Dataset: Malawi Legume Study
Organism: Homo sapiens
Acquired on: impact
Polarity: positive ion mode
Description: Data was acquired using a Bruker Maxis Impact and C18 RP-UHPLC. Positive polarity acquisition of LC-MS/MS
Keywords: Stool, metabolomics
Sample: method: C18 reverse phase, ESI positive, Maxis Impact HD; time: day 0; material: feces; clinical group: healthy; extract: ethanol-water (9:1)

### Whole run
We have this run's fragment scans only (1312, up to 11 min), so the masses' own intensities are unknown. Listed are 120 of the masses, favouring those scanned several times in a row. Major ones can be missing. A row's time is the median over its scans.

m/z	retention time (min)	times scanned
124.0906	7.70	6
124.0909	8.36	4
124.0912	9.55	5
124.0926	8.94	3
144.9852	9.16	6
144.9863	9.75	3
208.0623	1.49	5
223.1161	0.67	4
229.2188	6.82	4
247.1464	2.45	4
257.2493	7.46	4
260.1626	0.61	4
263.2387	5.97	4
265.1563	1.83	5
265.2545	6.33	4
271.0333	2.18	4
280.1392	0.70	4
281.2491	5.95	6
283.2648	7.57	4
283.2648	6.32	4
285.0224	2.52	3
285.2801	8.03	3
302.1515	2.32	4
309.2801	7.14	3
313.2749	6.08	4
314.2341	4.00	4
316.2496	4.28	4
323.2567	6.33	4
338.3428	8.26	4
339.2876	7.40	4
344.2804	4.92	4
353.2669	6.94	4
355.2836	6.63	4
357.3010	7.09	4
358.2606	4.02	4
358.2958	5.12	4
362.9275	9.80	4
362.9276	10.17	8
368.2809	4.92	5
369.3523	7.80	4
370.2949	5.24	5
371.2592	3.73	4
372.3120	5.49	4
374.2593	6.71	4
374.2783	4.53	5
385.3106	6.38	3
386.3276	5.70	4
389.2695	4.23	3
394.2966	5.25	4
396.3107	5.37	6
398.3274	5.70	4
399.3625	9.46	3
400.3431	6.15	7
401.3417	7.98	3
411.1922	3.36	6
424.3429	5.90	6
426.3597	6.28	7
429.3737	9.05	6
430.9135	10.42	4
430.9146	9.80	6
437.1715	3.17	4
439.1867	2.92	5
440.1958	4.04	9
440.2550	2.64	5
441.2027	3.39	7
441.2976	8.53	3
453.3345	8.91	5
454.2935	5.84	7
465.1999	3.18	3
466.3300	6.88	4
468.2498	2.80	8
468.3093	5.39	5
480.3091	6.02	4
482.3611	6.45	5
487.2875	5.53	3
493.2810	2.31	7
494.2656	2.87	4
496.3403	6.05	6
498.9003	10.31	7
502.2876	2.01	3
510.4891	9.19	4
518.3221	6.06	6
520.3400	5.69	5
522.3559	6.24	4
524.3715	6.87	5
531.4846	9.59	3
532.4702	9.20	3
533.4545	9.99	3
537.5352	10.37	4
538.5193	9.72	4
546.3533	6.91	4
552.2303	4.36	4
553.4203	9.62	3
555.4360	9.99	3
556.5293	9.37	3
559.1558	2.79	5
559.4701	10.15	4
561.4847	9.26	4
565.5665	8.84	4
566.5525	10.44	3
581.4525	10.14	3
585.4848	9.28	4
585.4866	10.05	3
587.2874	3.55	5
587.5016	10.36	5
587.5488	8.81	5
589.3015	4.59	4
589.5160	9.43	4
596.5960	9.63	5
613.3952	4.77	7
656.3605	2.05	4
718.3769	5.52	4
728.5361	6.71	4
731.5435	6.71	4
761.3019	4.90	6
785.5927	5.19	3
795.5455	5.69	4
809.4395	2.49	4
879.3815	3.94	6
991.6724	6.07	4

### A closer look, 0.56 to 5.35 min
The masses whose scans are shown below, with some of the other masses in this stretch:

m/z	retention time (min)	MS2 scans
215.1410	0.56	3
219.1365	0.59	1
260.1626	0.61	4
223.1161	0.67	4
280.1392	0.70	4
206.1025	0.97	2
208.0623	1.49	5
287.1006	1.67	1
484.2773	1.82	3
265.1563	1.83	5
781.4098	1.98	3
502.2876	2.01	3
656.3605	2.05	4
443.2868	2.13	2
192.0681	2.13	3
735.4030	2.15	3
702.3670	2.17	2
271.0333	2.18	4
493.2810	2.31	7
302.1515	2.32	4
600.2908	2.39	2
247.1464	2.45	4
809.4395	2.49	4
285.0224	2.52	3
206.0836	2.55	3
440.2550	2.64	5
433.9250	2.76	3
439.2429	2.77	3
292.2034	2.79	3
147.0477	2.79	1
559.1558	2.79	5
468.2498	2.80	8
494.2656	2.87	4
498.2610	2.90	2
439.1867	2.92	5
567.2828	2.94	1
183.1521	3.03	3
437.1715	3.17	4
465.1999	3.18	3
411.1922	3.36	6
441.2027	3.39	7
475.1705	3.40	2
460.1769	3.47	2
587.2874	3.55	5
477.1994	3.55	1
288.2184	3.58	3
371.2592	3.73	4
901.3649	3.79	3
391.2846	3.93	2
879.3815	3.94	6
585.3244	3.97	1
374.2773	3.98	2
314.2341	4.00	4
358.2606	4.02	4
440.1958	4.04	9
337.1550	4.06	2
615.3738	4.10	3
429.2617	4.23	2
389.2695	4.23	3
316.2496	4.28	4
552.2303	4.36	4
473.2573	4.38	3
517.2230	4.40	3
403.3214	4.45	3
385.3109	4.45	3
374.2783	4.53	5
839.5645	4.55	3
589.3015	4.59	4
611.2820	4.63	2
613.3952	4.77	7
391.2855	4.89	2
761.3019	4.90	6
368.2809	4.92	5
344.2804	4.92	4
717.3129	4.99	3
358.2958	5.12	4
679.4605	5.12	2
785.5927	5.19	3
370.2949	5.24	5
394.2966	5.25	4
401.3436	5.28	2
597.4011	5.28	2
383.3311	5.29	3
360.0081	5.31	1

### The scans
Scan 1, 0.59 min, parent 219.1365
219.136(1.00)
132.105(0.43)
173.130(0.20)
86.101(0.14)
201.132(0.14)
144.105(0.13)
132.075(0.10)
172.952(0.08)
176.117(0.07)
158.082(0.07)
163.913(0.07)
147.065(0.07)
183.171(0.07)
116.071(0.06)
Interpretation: Neutral losses: C2H5NO2 to 144.105. No formula scored well. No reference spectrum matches.

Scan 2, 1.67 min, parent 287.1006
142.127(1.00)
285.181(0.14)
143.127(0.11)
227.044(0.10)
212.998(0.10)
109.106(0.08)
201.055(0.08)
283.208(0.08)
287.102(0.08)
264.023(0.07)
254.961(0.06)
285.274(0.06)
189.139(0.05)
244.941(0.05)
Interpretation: Ion formula C13H16N2NaO4+; adduct and structure open. Another ion of the same compound would help confirm this. Some main peaks are unassigned, so the spectrum may be mixed.

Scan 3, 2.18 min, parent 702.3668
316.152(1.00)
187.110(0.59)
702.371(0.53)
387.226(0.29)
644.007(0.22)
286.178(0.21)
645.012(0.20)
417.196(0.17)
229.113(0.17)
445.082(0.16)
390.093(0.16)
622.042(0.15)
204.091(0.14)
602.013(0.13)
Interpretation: No formula scored well. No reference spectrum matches.

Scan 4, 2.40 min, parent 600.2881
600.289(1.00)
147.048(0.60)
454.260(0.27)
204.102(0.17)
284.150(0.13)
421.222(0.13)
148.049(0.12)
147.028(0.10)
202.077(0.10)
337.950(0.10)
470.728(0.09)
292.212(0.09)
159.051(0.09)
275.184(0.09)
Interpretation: Ion formula probably C31H42N3O9+. This scan alone may not settle the call.

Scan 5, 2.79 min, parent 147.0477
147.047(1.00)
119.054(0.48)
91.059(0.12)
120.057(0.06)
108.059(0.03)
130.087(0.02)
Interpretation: Neutral losses: CO to 119.054. Tentative formulas, best first: C6H11O2S+, score 0.21. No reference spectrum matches.

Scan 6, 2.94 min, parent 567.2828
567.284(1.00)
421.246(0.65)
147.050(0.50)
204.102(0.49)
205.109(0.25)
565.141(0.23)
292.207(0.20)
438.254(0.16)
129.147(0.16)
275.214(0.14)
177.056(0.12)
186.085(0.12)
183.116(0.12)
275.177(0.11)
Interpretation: Ion formula probably C30H39N4O7+.
Assigned peaks: 177.056 = C10H9O3+; 183.116 = C14H15+; 204.102 = C12H14NO2+; 205.109 = C10H13N4O+; 275.214 = C17H27N2O+; 292.207 = C21H26N+; 438.254 = C29H32N3O+; 567.284 = C30H39N4O7+ precursor

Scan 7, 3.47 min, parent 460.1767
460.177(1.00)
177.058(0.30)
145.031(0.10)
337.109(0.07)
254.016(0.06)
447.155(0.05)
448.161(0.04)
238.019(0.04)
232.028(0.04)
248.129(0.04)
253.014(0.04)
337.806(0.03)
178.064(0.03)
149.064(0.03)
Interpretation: Ion formula probably C27H26NO6+.

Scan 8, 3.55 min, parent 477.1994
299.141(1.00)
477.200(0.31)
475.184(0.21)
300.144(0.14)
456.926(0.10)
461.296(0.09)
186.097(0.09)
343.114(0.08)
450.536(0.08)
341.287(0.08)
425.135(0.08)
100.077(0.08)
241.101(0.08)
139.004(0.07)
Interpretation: Ion formula probably C25H30N2NaO6+. Another ion of the same compound would help confirm this.
Assigned peaks: 343.114 = C17H20NaO6+ (loss of C8H10N2); 477.200 = C25H30N2NaO6+ precursor

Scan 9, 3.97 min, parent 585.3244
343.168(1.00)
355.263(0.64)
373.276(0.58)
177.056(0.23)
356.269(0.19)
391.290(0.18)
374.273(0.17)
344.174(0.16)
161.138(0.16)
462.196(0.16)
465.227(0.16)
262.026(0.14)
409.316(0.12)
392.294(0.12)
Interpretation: Ion formula probably C30H49O11+. This scan alone may not settle the call. Some main peaks are unassigned, so the spectrum may be mixed.

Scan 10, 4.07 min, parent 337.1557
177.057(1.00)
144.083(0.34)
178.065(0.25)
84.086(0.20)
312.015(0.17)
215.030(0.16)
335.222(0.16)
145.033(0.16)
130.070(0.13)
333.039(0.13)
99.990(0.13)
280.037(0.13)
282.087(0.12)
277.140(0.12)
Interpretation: [M+H]+ of C20H20N2O3; best candidate, uncertain: COc1cc(C=CC(=O)NCCc2c[nH]c3ccccc23)ccc1O.

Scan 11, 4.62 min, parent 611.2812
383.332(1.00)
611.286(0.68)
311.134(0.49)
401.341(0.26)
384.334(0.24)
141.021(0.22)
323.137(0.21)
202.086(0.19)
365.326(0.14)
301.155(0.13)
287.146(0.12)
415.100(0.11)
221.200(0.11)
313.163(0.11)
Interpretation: C33H40N4NaO6+; most likely C33H40N4O6 as [M+Na]+. No structure assigned. This scan alone may not settle the call.
Structure candidates for C33H40N4O6 [M+Na]+, most likely first: C=CC1=C(C)C(Cc2[nH]c(Cc3[nH]c(CC4NC(=O)C(C)=C4C=C)c(C)c3CCC(=O)O)c(CCC(=O)O)c2C)NC1=O 35%; C=CC1=C(C)C(Cc2[nH]c(Cc3[nH]c(CC4NC(=O)C(C=C)=C4C)c(C)c3CCC(=O)O)c(CCC(=O)O)c2C)NC1=O (in silico) 5%; something else 60%
Assigned peaks: 202.086 = C12H12NO2+; 415.100 = C20H16N4NaO5+ (loss of C13H24O); 611.286 = C33H40N4NaO6+ precursor

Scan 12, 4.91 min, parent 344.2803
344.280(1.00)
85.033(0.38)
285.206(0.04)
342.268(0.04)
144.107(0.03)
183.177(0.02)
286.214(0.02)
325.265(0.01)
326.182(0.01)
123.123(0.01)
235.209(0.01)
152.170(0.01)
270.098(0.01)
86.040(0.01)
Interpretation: Ion formula C19H38NO4+; adduct and structure open.

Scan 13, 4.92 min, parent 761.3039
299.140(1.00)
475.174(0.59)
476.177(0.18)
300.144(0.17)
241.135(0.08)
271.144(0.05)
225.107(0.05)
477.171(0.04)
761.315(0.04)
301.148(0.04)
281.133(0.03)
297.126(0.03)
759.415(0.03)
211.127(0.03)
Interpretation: [M+H]+ of C39H44N4O12; a weak lead is Bilirubin glucuronide, C=CC1=C(C)C(=Cc2[nH]c(Cc3[nH]c(C=C4NC(=O)C(C)=C4C=C)c(C)c3CCC(=O)O)c(CCC(=O)OC3OC(C(=O)O)C(O)C(O)C3O)c2C)NC1=O or something close to it. Class: Tetrapyrroles and derivatives.
Structure candidates for C39H44N4O12 [M+H]+, most likely first: Bilirubin glucuronide, C=CC1=C(C)C(=Cc2[nH]c(Cc3[nH]c(C=C4NC(=O)C(C)=C4C=C)c(C)c3CCC(=O)O)c(CCC(=O)OC3OC(C(=O)O)C(O)C(O)C3O)c2C)NC1=O 23%; mono(glucosyluronic acid)bilirubin, C=CC1=C(C)C(=Cc2[nH]c(Cc3[nH]c(C=C4NC(=O)C(C)=C4C=C)c(C)c3CCC(=O)OC3OC(C(=O)O)C(O)C(O)C3O)c(CCC(=O)O)c2C)NC1=O 21%; C=CC1=C(C)C(=Cc2[nH]c(Cc3[nH]c(C=C4NC(=O)C(C)=C4C=C)c(C)c3CCC(=O)O)c(CCC(=O)OC3C(O)C(O)OC(C(=O)O)C3O)c2C)NC1=O 3%; C=CC1=C(C)C(=Cc2[nH]c(Cc3[nH]c(C=C4NC(=O)C(C)=C4C=C)c(C)c3CCC(=O)O)c(CCC(=O)OC3C(O)OC(C(=O)O)C(O)C3O)c2C)NC1=O 3%; something else 50%
Assigned peaks: 225.107 = C7H17N2O6+; 241.135 = C15H17N2O+; 271.144 = C16H19N2O2+; 299.140 = C17H19N2O3+

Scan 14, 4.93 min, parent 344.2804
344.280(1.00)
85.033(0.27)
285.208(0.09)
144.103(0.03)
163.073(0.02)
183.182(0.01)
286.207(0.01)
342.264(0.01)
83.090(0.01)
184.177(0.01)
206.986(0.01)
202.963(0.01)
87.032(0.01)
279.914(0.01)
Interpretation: Ion formula C19H38NO4+; adduct and structure open.

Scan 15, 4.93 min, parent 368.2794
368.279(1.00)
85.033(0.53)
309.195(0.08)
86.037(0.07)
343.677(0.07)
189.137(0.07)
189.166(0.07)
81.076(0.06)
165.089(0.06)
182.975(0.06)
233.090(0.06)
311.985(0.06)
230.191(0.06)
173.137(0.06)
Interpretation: Ion formula probably C21H38NO4+.

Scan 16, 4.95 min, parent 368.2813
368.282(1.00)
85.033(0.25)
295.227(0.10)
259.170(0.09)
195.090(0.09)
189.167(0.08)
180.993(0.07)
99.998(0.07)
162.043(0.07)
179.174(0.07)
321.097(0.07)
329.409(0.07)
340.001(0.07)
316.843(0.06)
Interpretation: Ion formula probably C21H38NO4+. This scan alone may not settle the call.

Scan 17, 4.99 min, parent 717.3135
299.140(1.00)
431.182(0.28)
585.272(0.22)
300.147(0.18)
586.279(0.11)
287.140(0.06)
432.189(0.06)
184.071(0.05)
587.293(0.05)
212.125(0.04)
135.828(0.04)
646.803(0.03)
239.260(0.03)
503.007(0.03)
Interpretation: Ion formula probably C38H45N4O10+. This scan alone may not settle the call.
Structure candidates for C38H44N4O10 [M+H]+, most likely first: C=CC1=C(C)C(=Cc2[nH]c(Cc3[nH]c(C=C4NC(=O)C(C)=C4C=C)c(C)c3CCC(=O)O)c(CCC(=O)OC3OCC(O)C(O)C3O)c2C)NC1=O 25%; C=CC1=C(C)C(=Cc2[nH]c(Cc3[nH]c(C=C4NC(=O)C(C)=C4C=C)c(C)c3CCC(=O)O)c(CCC(=O)OC3C(O)OCC(O)C3O)c2C)NC1=O (in silico) 3%; something else 72%
Assigned peaks: 184.071 = C7H10N3O3+; 212.125 = C6H18N3O5+; 287.140 = C16H19N2O3+; 299.140 = C17H19N2O3+; 585.272 = C33H37N4O6+ (loss of C5H8O4)

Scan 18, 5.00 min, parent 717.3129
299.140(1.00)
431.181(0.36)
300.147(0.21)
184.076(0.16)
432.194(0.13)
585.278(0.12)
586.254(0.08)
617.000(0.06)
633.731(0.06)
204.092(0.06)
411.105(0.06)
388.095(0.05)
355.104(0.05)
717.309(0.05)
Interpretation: C38H45N4O10+; most likely C38H44N4O10 as [M+H]+. No structure assigned. This scan alone may not settle the call.
Structure candidates for C38H44N4O10 [M+H]+, most likely first: C=CC1=C(C)C(=Cc2[nH]c(Cc3[nH]c(C=C4NC(=O)C(C)=C4C=C)c(C)c3CCC(=O)O)c(CCC(=O)OC3OCC(O)C(O)C3O)c2C)NC1=O 25%; C=CC1=C(C)C(=Cc2c(C)c(CCC(=O)O)c(CC3=C(CCC(=O)O)C4(C)CC=C5C(=CC4=N3)NC(=O)C5C)n2C2OC(CO)C(O)C2O)NC1=O (in silico) 3%; something else 72%
Assigned peaks: 184.076 = C12H10NO+; 299.140 = C17H19N2O3+; 585.278 = C31H41N2O9+ (loss of C7H4N2O); 586.254 = C33H36N3O7+ (loss of C5H9NO3); 717.309 = C38H45N4O10+ precursor

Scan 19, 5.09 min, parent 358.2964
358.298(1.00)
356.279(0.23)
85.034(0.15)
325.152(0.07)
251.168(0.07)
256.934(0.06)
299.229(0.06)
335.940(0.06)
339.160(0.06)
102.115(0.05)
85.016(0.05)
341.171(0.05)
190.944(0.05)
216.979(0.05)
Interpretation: Ion formula probably C20H40NO4+. This scan alone may not settle the call.

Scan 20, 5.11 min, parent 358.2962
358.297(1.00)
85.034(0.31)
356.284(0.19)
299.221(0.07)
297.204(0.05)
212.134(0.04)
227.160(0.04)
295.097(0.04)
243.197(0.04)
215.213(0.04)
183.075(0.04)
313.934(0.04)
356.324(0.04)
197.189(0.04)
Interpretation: Ion formula probably C20H40NO4+. This scan alone may not settle the call.

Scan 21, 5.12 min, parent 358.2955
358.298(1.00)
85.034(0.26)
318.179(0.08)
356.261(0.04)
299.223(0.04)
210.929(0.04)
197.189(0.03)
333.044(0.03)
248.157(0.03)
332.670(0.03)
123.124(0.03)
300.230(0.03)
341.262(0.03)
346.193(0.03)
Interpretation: Ion formula probably C20H40NO4+. This scan alone may not settle the call.

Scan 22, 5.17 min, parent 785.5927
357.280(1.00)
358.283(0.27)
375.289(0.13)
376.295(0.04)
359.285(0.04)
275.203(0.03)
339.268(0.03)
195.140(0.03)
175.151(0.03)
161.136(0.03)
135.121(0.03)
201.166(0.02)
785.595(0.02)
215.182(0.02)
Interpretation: Ion formula C48H81O8+; adduct and structure open. Class: Steroids and steroid derivatives. This scan alone may not settle the call.
Assigned peaks: 357.280 = C24H37O2+; 375.289 = C24H39O3+; 785.595 = C48H81O8+ precursor

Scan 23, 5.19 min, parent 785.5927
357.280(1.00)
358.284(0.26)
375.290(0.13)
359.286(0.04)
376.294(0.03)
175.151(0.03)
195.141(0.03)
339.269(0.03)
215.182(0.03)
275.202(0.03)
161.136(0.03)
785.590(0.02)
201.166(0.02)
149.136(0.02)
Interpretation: Ion formula C48H81O8+; adduct and structure open. This scan alone may not settle the call.
Assigned peaks: 357.280 = C24H37O2+; 375.290 = C24H39O3+; 785.590 = C48H81O8+ precursor

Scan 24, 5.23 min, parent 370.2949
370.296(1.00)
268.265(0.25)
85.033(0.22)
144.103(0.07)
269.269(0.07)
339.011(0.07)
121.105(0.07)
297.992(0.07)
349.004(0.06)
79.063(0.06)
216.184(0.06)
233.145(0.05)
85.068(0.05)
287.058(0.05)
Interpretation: Ion formula probably C21H40NO4+.

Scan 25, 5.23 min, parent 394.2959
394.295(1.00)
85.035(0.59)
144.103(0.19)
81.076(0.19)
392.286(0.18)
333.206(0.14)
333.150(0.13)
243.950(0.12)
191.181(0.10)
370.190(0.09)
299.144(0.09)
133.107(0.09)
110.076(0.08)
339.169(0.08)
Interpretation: Ion formula probably C23H40NO4+. This scan alone may not settle the call.

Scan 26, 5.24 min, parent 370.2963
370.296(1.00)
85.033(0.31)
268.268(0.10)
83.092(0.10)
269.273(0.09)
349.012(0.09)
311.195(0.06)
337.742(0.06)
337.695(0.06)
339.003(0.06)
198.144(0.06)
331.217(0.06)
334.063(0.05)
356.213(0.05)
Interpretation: Ion formula C21H40NO4+; adduct and structure open. This scan alone may not settle the call.

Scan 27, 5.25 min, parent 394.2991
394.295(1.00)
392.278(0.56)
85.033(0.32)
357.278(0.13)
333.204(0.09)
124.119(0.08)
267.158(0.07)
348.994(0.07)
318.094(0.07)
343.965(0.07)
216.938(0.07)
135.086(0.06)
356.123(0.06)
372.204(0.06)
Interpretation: Ion formula probably C23H40NO4+. This scan alone may not settle the call.

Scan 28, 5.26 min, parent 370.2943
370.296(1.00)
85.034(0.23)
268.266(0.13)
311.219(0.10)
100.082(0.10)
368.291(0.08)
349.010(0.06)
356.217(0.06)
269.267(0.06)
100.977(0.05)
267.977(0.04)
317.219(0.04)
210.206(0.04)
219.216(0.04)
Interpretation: Ion formula probably C21H40NO4+. This scan alone may not settle the call.

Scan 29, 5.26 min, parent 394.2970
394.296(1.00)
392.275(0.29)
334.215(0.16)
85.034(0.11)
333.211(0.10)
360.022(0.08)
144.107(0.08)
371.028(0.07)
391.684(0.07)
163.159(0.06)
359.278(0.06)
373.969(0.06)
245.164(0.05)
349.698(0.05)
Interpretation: Ion formula probably C23H40NO4+. This scan alone may not settle the call.

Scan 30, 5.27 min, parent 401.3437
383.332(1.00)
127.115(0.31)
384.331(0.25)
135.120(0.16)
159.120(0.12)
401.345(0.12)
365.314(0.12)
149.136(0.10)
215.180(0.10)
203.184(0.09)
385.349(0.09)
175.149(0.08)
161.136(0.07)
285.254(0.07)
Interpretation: C27H45O2+; most likely C27H44O2 as [M+H]+. No structure assigned.

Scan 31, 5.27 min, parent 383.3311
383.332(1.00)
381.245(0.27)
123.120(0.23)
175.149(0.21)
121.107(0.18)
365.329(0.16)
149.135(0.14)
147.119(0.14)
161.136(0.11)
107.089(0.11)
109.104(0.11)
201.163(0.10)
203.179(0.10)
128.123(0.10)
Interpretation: Ion formula C27H43O+; adduct and structure open. This scan alone may not settle the call.

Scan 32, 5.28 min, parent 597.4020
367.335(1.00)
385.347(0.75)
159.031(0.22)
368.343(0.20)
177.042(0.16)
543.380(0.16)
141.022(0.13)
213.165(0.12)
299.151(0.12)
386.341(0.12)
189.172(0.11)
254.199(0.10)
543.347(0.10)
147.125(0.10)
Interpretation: Ion formula probably C33H57O9+. Class: Steroids and steroid derivatives.
Assigned peaks: 213.165 = C16H21+; 299.151 = C15H23O6+; 367.335 = C27H43+; 385.347 = C27H45O+

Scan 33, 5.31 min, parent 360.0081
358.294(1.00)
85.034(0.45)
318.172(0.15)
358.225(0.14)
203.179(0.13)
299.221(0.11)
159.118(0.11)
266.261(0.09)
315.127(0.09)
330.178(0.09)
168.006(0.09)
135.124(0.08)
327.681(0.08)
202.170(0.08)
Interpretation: Ion formula probably C13H11N3NaO4S2+. This scan alone may not settle the call. Some main peaks are unassigned, so the spectrum may be mixed.

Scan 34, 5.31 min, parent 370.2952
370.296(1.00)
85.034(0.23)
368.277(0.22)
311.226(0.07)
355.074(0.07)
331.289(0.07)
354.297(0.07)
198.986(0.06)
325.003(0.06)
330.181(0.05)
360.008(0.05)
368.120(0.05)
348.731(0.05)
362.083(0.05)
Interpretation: Ion formula C21H40NO4+; adduct and structure open. This scan alone may not settle the call.

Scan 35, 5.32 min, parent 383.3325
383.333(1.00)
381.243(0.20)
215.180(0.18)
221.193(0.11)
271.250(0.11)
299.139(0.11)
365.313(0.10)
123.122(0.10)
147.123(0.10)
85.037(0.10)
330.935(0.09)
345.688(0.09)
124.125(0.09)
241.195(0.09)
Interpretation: Ion formula C27H43O+; adduct and structure open. This scan alone may not settle the call.

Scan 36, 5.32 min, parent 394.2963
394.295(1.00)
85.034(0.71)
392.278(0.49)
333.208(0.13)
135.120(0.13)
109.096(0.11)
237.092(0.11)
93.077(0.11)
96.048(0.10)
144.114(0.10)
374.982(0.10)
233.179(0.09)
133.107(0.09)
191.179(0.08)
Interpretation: Ion formula probably C23H40NO4+. This scan alone may not settle the call.

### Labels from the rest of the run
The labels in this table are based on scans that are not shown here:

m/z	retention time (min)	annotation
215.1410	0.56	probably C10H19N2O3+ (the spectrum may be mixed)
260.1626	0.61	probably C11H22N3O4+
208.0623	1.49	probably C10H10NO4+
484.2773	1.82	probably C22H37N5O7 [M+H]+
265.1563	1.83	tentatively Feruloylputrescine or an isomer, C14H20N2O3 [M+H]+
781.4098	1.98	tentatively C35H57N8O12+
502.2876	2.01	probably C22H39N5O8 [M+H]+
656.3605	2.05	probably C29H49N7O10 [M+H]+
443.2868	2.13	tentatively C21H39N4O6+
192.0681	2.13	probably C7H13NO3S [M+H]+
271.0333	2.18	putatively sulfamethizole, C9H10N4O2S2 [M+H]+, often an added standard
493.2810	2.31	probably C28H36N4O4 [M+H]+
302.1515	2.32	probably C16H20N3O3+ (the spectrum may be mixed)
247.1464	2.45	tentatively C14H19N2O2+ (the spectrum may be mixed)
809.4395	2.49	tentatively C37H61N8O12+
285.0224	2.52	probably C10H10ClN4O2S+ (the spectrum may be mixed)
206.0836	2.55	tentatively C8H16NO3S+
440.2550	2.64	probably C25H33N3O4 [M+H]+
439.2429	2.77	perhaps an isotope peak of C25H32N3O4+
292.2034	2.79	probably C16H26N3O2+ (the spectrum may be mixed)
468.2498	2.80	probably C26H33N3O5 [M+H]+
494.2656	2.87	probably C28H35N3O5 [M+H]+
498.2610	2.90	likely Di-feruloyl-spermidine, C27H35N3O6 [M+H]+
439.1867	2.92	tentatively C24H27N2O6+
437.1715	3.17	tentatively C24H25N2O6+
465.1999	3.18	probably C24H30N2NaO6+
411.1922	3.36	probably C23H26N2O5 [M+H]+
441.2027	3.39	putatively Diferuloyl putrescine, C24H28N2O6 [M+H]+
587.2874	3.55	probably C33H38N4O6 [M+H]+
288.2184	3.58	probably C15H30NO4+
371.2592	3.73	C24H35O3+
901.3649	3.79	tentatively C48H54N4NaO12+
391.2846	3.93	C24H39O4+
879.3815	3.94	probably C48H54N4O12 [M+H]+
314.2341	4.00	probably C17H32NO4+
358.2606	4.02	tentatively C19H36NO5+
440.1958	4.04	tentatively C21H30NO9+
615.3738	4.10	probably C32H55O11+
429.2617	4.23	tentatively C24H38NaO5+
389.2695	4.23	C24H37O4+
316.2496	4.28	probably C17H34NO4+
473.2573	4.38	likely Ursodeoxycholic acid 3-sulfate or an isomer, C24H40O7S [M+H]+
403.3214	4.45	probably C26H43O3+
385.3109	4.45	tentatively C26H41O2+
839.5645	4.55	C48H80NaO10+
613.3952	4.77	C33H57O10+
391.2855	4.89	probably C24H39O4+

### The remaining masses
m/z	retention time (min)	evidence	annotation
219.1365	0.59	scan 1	unlabelled
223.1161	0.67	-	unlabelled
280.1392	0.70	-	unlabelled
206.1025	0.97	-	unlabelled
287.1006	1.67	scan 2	probably C13H16N2NaO4+ (the spectrum may be mixed)
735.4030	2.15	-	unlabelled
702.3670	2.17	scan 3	unlabelled
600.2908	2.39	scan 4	tentatively C31H42N3O9+
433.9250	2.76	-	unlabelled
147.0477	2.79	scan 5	unlabelled
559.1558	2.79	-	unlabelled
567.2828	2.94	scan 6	tentatively C30H39N4O7+
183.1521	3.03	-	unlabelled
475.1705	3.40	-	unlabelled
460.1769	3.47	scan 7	tentatively C27H26NO6+
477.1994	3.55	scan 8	tentatively C25H30N2NaO6+
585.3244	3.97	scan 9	tentatively C30H49O11+ (the spectrum may be mixed)
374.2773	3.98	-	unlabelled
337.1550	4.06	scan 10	tentatively COc1cc(C=CC(=O)NCCc2c[nH]c3ccccc23)ccc1O, C20H20N2O3 [M+H]+
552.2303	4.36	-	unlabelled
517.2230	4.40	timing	probably [M+2Na-H]+ of the molecule that gives 473.2573 (likely Ursodeoxycholic acid 3-sulfate or an isomer)
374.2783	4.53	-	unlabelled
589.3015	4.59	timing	probably [M+H]+ of the molecule that gives 611.2820 (C33H40N4O6)
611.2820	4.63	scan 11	probably C33H40N4O6 [M+Na]+
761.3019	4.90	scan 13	tentatively Bilirubin glucuronide or an isomer, C39H44N4O12 [M+H]+
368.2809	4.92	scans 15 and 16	tentatively C21H38NO4+
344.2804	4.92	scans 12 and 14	probably C19H38NO4+
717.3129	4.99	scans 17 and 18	probably C38H44N4O10 [M+H]+
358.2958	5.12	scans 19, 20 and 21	tentatively C20H40NO4+
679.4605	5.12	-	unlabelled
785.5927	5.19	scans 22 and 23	probably C48H81O8+
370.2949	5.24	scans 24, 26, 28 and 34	tentatively C21H40NO4+
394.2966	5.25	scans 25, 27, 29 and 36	tentatively C23H40NO4+
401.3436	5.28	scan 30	probably C27H44O2 [M+H]+
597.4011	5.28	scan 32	tentatively C33H57O9+
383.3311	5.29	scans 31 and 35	probably C27H43O+
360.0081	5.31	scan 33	tentatively C13H11N3NaO4S2+ (the spectrum may be mixed)

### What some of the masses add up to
- At 4.38 min, 2 masses probably come from one molecule, likely Ursodeoxycholic acid 3-sulfate or an isomer (C24H40O7S): 473.2573 [M+H]+ and 517.2230 [M+2Na-H]+.
- At 4.63 min, 2 masses probably come from one molecule, C33H40N4O6: 611.2820 [M+Na]+ and 589.3015 [M+H]+.